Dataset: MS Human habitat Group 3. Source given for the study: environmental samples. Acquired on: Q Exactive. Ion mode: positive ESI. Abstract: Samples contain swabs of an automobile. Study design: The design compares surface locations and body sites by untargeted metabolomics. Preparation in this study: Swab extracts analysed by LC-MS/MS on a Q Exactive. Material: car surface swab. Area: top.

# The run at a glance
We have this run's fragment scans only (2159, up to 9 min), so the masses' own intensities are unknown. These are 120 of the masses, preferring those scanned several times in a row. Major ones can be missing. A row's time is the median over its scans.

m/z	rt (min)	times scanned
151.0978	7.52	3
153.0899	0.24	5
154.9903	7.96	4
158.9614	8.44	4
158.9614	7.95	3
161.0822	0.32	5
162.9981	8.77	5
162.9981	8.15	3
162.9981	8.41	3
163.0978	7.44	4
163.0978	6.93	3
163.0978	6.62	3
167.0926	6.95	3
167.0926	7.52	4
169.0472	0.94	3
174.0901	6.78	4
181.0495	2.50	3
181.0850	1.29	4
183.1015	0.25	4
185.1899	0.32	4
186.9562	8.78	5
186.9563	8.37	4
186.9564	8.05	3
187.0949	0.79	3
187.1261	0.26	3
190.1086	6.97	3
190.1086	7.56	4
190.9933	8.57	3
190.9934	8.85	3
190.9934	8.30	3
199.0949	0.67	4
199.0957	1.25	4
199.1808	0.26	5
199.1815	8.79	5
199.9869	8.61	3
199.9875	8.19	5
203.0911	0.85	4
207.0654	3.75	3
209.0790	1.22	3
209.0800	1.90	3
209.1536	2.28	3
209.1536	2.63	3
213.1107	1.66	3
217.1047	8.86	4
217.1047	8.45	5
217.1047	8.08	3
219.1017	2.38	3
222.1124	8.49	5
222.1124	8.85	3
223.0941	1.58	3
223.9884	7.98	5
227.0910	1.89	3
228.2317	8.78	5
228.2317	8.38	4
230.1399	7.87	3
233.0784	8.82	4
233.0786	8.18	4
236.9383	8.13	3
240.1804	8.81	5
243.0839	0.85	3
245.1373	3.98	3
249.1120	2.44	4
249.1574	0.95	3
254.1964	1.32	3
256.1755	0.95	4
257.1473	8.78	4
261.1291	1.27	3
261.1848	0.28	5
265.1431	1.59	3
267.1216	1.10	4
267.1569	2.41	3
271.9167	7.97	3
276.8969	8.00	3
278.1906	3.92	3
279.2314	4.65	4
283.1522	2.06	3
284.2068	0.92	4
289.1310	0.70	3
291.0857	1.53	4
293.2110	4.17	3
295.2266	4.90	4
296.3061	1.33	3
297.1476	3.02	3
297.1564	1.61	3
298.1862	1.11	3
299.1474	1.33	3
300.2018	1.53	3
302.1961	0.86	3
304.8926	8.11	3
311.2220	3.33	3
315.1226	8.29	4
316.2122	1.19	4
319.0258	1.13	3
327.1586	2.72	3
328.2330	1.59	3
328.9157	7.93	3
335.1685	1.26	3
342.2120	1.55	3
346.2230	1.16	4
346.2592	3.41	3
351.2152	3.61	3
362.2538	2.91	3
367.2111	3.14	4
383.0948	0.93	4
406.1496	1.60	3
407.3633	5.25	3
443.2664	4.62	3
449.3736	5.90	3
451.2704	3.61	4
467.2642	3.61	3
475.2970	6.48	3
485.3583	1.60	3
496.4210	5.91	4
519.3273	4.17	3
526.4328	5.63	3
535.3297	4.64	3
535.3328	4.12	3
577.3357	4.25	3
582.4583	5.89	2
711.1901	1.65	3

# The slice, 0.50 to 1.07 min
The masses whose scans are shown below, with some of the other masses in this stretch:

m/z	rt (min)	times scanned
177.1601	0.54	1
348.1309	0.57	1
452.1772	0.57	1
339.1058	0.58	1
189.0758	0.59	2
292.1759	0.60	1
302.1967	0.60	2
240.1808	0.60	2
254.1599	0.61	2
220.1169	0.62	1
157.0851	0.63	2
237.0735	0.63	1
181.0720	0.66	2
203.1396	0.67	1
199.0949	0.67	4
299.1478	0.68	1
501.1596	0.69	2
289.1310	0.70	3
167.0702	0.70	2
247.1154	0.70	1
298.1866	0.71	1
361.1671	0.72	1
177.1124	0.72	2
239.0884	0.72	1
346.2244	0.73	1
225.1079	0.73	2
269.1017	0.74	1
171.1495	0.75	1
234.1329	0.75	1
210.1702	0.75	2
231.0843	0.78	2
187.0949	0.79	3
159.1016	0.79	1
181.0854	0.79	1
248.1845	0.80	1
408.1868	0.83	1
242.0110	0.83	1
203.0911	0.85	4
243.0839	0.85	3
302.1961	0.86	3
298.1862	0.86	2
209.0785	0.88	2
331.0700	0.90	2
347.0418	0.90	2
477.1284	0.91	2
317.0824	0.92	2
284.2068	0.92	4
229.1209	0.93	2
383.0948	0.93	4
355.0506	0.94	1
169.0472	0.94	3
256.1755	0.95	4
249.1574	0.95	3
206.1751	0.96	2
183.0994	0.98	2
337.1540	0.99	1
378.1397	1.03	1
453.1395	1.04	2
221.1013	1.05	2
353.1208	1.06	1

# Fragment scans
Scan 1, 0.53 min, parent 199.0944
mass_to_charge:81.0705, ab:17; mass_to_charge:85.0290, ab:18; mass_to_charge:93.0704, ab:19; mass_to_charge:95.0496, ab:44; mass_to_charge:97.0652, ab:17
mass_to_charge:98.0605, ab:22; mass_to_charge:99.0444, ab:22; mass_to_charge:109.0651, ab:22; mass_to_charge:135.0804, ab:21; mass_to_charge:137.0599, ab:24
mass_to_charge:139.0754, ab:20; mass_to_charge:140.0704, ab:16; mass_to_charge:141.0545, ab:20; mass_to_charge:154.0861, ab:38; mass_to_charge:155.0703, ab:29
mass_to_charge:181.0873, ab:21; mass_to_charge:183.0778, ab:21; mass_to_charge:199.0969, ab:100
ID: Best ion formula, uncertain: C10H15O4+.
Peak formulas, by exact mass: 81.0705 C6H9+; 85.0290 C4H5O2+; 93.0704 C7H9+; 95.0496 C6H7O+; 97.0652 C6H9O+; 99.0444 C5H7O2+; 109.0651 C7H9O+ (C3H6O3 lost); 137.0599 C8H9O2+ (C2H6O2 lost); 139.0754 C8H11O2+ (C2H4O2 lost); 141.0545 C7H9O3+ (C3H6O lost); 155.0703 C8H11O3+ (C2H4O lost); 199.0969 C10H15O4+ (precursor)

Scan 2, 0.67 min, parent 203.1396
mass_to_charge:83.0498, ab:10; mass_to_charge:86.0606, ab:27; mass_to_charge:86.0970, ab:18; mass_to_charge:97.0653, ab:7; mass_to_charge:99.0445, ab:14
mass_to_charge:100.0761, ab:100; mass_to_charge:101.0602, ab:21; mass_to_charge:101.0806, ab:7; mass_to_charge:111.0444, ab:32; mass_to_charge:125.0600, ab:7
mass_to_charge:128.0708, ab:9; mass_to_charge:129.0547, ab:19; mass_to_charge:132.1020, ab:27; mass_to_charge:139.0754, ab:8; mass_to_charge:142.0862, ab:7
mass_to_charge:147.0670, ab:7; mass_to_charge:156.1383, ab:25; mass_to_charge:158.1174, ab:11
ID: Mass differences fit CH3NO to 158.1174. Tentative formulas, best first: C9H19N2O3+, score 0.69. Under C9H19N2O3+: assigned ions: 158.1174 C8H16NO2+, 142.0862 C7H12NO2+, 139.0754 C8H11O2+, 132.1020 C6H14NO2+, 129.0547 C6H9O3+, 128.0708 C6H10NO2+, 125.0600 C7H9O2+, 111.0444 C6H7O2+, 101.0602 C5H9O2+, 100.0761 C5H10NO+, 99.0445 C5H7O2+, 97.0653 C6H9O+, 86.0970 C5H12N+, 86.0606 C4H8NO+, 83.0498 C5H7O+.

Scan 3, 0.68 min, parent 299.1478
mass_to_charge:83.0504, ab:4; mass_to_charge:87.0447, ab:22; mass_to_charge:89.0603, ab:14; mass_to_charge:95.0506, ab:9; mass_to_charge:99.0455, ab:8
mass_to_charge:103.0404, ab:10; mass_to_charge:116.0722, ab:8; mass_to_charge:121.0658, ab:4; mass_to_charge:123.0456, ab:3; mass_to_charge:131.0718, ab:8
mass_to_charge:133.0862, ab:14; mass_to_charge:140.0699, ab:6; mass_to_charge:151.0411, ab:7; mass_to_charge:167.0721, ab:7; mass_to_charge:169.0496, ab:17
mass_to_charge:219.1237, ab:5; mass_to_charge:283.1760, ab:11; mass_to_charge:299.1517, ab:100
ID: Low-mass fragments fit 89.0603 C4H9O2+, 87.0447 C4H7O2+. Often a marker: 89.0603 (polyethylene glycol unit); isomers are possible.

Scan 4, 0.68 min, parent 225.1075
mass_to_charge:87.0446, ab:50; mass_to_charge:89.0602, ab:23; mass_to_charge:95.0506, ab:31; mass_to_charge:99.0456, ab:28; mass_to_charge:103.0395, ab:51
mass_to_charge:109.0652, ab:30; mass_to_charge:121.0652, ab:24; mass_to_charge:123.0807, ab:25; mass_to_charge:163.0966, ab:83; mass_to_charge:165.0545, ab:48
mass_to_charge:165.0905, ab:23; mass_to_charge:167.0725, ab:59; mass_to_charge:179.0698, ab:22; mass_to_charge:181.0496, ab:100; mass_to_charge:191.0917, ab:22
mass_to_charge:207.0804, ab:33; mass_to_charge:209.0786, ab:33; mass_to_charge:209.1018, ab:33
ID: Low-mass fragments fit 121.0652 C8H9O+, 109.0652 C7H9O+, 103.0395 C4H7O3+, 89.0602 C4H9O2+, 87.0446 C4H7O2+. Often a marker: 89.0602 (polyethylene glycol unit); isomers are possible.

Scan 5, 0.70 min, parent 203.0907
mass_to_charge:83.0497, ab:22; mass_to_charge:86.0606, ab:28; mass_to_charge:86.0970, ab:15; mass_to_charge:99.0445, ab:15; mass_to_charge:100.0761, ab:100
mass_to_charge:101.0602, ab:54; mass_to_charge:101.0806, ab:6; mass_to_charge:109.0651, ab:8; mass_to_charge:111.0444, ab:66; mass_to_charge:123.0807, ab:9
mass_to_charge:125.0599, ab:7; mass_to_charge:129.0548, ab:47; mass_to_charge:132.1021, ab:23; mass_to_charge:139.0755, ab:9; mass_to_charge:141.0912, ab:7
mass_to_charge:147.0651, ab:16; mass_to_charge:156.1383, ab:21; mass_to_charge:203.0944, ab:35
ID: Low-mass fragments fit 141.0912 C8H13O2+, 129.0548 C6H9O3+, 125.0599 C7H9O2+, 111.0444 C6H7O2+, 109.0651 C7H9O+, 101.0602 C5H9O2+, 100.0761 C5H10NO+, 99.0445 C5H7O2+, 86.0606 C4H8NO+, 83.0497 C5H7O+.

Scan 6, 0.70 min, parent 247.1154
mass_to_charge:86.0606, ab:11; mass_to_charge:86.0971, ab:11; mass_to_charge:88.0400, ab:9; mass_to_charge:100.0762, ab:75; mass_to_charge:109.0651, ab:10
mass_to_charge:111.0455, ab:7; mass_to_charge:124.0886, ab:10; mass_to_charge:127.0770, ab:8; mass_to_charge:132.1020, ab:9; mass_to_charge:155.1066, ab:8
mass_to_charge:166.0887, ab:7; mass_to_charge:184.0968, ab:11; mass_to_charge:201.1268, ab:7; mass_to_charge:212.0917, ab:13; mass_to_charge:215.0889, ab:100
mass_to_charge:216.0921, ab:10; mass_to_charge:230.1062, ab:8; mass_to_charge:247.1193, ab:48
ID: Mass differences fit CH4O to 215.0889. Low-mass fragments fit 109.0651 C7H9O+, 100.0762 C5H10NO+, 88.0400 C3H6NO2+, 86.0971 C5H12N+, 86.0606 C4H8NO+.

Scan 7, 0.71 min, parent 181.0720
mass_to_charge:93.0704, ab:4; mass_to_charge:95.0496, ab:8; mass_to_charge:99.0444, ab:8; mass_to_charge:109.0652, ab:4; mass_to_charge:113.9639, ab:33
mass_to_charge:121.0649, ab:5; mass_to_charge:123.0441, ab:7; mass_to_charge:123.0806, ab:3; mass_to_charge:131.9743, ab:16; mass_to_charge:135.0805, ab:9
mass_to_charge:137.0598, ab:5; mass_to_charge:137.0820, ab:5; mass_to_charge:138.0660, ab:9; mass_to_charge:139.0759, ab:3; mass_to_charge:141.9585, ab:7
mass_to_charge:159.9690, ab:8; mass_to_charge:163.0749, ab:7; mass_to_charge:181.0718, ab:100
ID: Best ion formula, uncertain: C7H9N4O2+.

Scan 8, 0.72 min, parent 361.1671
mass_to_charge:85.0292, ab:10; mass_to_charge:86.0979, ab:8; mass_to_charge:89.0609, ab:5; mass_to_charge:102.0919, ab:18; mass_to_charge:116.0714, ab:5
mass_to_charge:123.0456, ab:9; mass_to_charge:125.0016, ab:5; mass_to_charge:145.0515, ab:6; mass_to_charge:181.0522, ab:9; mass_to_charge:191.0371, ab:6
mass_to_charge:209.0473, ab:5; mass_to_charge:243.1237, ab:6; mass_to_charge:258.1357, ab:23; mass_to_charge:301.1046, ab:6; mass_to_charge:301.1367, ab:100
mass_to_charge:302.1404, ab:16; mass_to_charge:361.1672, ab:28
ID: Low-mass fragments fit 145.0515 C7H5N4+, 102.0919 C5H12NO+.

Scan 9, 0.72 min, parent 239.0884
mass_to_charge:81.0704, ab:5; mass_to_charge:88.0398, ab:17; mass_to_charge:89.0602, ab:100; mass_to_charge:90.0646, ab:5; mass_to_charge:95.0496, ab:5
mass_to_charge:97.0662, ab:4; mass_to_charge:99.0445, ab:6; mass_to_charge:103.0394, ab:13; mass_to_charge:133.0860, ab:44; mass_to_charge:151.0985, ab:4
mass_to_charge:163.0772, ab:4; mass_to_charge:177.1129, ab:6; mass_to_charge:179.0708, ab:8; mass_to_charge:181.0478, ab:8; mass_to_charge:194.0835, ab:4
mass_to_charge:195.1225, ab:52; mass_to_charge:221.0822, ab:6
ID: Low-mass fragments fit 103.0394 C4H7O3+, 99.0445 C5H7O2+, 95.0496 C6H7O+, 89.0602 C4H9O2+, 88.0398 C3H6NO2+, 81.0704 C6H9+. Often a marker: 89.0602 (polyethylene glycol unit); isomers are possible.

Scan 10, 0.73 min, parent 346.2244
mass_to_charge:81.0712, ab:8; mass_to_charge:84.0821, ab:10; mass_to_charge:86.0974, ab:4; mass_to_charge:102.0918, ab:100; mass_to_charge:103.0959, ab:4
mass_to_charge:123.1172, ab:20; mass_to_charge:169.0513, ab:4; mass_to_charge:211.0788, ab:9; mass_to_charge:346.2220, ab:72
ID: Low-mass fragments fit 123.1172 C9H15+, 102.0918 C5H12NO+.

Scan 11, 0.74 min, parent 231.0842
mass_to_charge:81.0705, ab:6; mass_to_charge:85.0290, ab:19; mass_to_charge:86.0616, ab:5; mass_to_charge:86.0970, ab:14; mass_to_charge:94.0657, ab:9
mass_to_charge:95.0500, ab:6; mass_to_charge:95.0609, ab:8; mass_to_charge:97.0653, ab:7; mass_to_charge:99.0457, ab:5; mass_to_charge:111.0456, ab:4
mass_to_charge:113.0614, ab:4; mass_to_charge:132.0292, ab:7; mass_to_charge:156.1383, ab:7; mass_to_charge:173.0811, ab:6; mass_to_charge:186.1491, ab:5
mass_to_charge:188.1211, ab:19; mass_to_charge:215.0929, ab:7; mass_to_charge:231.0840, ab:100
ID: Low-mass fragments fit 95.0609 C5H7N2+, 94.0657 C6H8N+, 81.0705 C6H9+.

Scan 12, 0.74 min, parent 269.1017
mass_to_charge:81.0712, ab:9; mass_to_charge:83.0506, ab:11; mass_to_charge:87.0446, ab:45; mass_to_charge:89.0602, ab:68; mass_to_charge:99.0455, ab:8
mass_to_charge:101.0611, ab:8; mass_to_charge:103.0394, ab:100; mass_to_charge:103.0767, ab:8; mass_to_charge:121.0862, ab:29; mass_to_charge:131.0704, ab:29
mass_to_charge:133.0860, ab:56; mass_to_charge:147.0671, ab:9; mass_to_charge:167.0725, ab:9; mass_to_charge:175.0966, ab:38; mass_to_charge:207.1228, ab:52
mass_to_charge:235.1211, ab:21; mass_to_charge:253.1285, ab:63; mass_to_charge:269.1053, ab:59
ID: Low-mass fragments fit 147.0671 C7H7N4+, 131.0704 C6H11O3+, 121.0862 C5H13O3+, 103.0394 C4H7O3+, 89.0602 C4H9O2+, 87.0446 C4H7O2+. Often a marker: 89.0602 (polyethylene glycol unit); isomers are possible.

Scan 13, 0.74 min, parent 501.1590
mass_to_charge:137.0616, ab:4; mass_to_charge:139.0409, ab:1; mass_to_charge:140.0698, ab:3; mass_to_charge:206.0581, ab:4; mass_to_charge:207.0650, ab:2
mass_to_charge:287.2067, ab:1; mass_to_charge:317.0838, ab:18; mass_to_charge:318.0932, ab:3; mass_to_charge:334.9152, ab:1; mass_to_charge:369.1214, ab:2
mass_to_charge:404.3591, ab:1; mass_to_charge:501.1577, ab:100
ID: [M+Na]+ of C20H30O13; a weak lead is COc1cc(OC)c(OC2OC(COC3OCC(O)(CO)C3O)C(O)C(O)C2O)c(OC)c1 or something close to it.
Peak formulas, by exact mass: 206.0581 C11H10O4+•; 207.0650 C11H11O4+; 317.0838 C11H18NaO9+; 501.1577 C20H30NaO13+ (precursor)

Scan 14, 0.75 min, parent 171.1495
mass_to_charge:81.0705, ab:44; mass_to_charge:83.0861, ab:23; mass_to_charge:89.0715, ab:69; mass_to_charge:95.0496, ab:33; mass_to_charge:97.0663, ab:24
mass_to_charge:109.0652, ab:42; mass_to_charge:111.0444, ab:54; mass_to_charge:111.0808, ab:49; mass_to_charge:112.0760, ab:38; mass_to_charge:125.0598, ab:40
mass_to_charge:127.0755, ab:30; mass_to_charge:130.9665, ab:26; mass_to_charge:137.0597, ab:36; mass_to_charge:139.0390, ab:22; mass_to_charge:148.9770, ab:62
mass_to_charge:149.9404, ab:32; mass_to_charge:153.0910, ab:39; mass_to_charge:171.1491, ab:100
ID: The ion is C9H19N2O+. A better scan would help confirm this. Much of the strong signal is not assigned to this ion.

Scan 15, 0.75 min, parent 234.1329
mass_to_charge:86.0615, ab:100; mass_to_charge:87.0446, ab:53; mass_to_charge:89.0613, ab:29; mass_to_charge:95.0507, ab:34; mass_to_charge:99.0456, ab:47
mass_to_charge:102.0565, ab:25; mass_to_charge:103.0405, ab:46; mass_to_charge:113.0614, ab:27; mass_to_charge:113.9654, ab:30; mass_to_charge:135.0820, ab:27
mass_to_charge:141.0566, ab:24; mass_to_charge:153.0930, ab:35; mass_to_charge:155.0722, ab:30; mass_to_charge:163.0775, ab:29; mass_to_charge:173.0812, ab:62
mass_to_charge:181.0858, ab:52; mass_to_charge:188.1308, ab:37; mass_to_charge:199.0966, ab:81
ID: The ion is C10H20NO5+. A better scan would help confirm this.

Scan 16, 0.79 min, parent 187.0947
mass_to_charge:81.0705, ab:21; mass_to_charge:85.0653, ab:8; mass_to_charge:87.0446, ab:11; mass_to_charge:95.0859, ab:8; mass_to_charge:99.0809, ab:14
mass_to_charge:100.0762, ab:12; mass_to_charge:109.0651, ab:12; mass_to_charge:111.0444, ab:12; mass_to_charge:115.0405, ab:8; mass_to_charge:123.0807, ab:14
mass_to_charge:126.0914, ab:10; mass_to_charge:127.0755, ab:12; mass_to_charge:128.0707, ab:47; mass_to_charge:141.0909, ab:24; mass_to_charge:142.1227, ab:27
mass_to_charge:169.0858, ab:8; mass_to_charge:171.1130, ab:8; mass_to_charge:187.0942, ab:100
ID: Low-mass fragments fit 141.0909 C8H13O2+, 128.0707 C6H10NO2+, 127.0755 C7H11O2+, 111.0444 C6H7O2+.

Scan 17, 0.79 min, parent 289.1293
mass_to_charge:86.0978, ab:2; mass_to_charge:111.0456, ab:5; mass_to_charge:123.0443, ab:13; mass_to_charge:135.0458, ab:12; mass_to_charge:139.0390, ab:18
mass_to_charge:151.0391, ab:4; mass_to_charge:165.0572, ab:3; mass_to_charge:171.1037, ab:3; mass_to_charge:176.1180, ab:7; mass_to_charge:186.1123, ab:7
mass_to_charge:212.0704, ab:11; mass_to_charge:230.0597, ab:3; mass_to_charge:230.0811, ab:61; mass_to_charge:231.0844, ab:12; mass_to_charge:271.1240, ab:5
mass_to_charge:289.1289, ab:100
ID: Ion C14H17N4O3+, likely [M+H]+ of C14H16N4O3; structure open.
Peak formulas, by exact mass: 123.0443 C7H7O2+; 139.0390 C7H7O3+; 151.0391 C8H7O3+; 176.1180 C10H14N3+; 212.0704 C13H10NO2+ (CH7N3O lost); 230.0811 C13H12NO3+ (CH5N3 lost); 289.1289 C14H17N4O3+ (precursor)

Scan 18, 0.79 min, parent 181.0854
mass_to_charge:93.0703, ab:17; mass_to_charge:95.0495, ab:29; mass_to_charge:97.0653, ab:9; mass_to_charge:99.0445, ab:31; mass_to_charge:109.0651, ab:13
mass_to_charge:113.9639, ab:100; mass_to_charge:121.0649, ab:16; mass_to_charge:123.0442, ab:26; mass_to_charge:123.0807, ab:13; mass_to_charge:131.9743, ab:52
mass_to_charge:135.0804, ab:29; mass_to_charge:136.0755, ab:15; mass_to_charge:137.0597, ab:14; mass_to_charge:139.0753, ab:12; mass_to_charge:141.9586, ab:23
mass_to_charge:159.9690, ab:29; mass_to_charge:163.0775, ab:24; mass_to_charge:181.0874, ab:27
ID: Best ion formula, uncertain: C10H13O3+.

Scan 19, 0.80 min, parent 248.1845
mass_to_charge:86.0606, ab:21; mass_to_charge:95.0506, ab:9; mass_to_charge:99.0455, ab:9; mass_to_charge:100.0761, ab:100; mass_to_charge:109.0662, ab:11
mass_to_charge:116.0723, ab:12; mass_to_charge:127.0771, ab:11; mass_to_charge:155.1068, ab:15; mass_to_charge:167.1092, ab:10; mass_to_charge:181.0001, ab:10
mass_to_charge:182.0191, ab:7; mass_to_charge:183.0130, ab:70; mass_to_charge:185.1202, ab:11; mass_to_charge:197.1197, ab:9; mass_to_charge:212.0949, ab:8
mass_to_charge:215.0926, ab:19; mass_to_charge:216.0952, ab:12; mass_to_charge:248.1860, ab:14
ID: Best ion formula, uncertain: C12H26NO4+. A better scan would help confirm this.

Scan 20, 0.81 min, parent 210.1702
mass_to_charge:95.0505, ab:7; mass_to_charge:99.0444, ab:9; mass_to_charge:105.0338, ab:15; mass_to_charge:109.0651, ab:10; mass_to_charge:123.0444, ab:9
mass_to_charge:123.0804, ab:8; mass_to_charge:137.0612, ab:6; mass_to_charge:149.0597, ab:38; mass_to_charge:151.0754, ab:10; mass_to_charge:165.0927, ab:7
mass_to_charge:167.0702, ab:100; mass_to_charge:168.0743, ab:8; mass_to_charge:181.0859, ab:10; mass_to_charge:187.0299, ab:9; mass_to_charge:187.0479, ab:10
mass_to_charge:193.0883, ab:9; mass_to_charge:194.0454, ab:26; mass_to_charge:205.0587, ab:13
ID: Unknown.

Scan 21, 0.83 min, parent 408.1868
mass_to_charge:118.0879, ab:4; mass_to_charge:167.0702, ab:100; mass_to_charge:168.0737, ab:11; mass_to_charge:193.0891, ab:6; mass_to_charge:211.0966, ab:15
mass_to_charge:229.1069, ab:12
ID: [M+NH4]+ of C17H26O10; a weak lead is COc1cc(CC(O)CO)cc(OC)c1OC1OC(CO)C(O)C(O)C1O or something close to it.
Peak formulas, by exact mass: 167.0702 C9H11O3+; 211.0966 C11H15O4+; 229.1069 C11H17O5+

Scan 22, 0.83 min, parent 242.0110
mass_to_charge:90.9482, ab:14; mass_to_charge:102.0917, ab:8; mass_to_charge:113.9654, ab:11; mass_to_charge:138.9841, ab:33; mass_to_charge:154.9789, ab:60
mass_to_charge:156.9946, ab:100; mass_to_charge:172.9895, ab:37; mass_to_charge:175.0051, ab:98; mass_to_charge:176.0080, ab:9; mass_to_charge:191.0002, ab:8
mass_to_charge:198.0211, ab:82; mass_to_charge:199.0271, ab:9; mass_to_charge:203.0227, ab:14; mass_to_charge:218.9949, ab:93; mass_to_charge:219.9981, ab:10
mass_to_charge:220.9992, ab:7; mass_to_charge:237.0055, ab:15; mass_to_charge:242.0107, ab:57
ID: Likely iron adduct ion: FeC8H12NO4+.

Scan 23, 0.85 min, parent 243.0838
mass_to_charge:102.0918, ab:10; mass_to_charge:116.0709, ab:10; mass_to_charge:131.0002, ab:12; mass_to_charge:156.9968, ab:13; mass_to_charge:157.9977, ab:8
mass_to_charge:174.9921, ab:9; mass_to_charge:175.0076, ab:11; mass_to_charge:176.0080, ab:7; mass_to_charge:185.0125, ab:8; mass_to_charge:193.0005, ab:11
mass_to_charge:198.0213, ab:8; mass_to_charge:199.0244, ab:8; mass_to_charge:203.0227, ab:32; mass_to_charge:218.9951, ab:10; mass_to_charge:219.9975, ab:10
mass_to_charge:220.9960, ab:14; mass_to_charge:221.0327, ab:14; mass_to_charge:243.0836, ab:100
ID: The ion is C9H16NaO6+. This ion alone may not settle the call. Much of the strong signal is not assigned to this ion.

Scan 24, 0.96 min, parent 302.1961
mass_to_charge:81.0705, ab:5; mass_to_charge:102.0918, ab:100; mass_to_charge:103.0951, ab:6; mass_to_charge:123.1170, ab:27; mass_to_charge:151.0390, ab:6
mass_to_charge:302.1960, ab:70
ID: Tentatively CC1(C)CC(OC(=O)CCC(=O)O)CC(C)(C)N1CCO (C15H27NO5, [M+H]+).
Chance of each structure for C15H27NO5 [M+H]+: CC1(C)CC(OC(=O)CCC(=O)O)CC(C)(C)N1CCO: 66%; CC1(C)CC(O)CC(C)(C)N1CCOC(=O)CCC(=O)O: 5%; CCON1C(C)(C)CC(OC(=O)CCC(=O)O)CC1(C)C: 4%; CC(O)N1C(C)(C)CC(OC(=O)CCC(=O)O)CC1(C)C: 3%; none of these: 22%
Peak formulas, by exact mass: 81.0705 C6H9+; 102.0918 C5H12NO+; 123.1170 C9H15+; 151.0390 C8H7O3+; 302.1960 C15H28NO5+ (precursor)

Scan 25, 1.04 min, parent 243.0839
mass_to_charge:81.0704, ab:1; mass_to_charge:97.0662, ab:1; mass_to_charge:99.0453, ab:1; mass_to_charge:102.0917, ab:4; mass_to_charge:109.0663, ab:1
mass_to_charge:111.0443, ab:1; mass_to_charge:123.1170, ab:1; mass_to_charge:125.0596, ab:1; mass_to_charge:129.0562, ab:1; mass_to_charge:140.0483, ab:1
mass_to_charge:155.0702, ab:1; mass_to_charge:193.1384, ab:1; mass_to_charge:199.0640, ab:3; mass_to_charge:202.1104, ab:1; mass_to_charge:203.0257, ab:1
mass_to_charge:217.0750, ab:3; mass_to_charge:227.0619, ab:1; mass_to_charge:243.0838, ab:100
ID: The ion is C9H16NaO6+. This ion alone may not settle the call.

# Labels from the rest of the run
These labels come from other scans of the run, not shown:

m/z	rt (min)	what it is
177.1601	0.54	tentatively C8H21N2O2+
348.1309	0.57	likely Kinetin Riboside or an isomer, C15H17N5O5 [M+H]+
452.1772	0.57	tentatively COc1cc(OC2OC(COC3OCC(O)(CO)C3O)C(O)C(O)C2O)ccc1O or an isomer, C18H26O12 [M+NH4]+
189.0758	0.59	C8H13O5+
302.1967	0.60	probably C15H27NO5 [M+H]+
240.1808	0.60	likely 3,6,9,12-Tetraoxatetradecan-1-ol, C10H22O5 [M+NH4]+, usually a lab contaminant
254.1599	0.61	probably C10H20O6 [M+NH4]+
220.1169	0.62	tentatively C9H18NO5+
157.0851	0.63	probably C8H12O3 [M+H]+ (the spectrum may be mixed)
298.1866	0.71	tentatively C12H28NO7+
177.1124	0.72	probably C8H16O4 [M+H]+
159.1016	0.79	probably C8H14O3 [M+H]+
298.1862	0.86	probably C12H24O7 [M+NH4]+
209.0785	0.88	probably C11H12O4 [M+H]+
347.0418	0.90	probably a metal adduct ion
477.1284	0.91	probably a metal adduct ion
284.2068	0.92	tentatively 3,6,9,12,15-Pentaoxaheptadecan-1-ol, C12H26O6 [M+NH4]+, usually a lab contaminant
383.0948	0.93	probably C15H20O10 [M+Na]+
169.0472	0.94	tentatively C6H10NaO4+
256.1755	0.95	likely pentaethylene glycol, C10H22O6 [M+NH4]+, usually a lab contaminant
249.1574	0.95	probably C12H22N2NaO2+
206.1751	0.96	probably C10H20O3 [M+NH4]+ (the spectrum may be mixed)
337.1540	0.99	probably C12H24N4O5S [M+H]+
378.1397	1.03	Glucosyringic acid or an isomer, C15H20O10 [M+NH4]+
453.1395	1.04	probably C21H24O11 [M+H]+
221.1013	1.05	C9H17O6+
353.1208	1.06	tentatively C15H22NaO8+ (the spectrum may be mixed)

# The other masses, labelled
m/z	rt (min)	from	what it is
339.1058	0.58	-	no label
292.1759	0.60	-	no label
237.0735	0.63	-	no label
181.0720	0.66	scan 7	tentatively C7H9N4O2+
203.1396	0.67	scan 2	no label
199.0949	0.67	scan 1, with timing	tentatively C10H15O4+, though it may just be [M+Na]+ of the molecule that gives 177.1124 (C8H16O4)
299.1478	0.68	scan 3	no label
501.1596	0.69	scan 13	tentatively COc1cc(OC)c(OC2OC(COC3OCC(O)(CO)C3O)C(O)C(O)C2O)c(OC)c1 or an isomer, C20H30O13 [M+Na]+
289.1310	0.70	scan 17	probably C14H16N4O3 [M+H]+
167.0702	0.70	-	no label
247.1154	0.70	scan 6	no label
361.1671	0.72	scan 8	no label
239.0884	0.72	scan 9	no label
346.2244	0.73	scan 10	no label
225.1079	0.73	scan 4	no label
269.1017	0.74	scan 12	no label
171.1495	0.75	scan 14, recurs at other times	probably C9H19N2O+ (the spectrum may be mixed) (perhaps background, or a peak's tail)
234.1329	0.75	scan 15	probably C10H20NO5+
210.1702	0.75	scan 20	no label
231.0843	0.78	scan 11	no label
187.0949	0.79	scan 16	no label
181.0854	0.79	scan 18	tentatively C10H13O3+
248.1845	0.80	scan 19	tentatively C12H26NO4+
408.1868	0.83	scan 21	tentatively COc1cc(CC(O)CO)cc(OC)c1OC1OC(CO)C(O)C(O)C1O or an isomer, C17H26O10 [M+NH4]+
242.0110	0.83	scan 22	probably an iron adduct ion
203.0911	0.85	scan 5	no label
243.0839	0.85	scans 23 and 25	probably C9H16NaO6+ (the spectrum may be mixed)
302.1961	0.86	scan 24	tentatively CC1(C)CC(OC(=O)CCC(=O)O)CC(C)(C)N1CCO, C15H27NO5 [M+H]+, usually a lab contaminant
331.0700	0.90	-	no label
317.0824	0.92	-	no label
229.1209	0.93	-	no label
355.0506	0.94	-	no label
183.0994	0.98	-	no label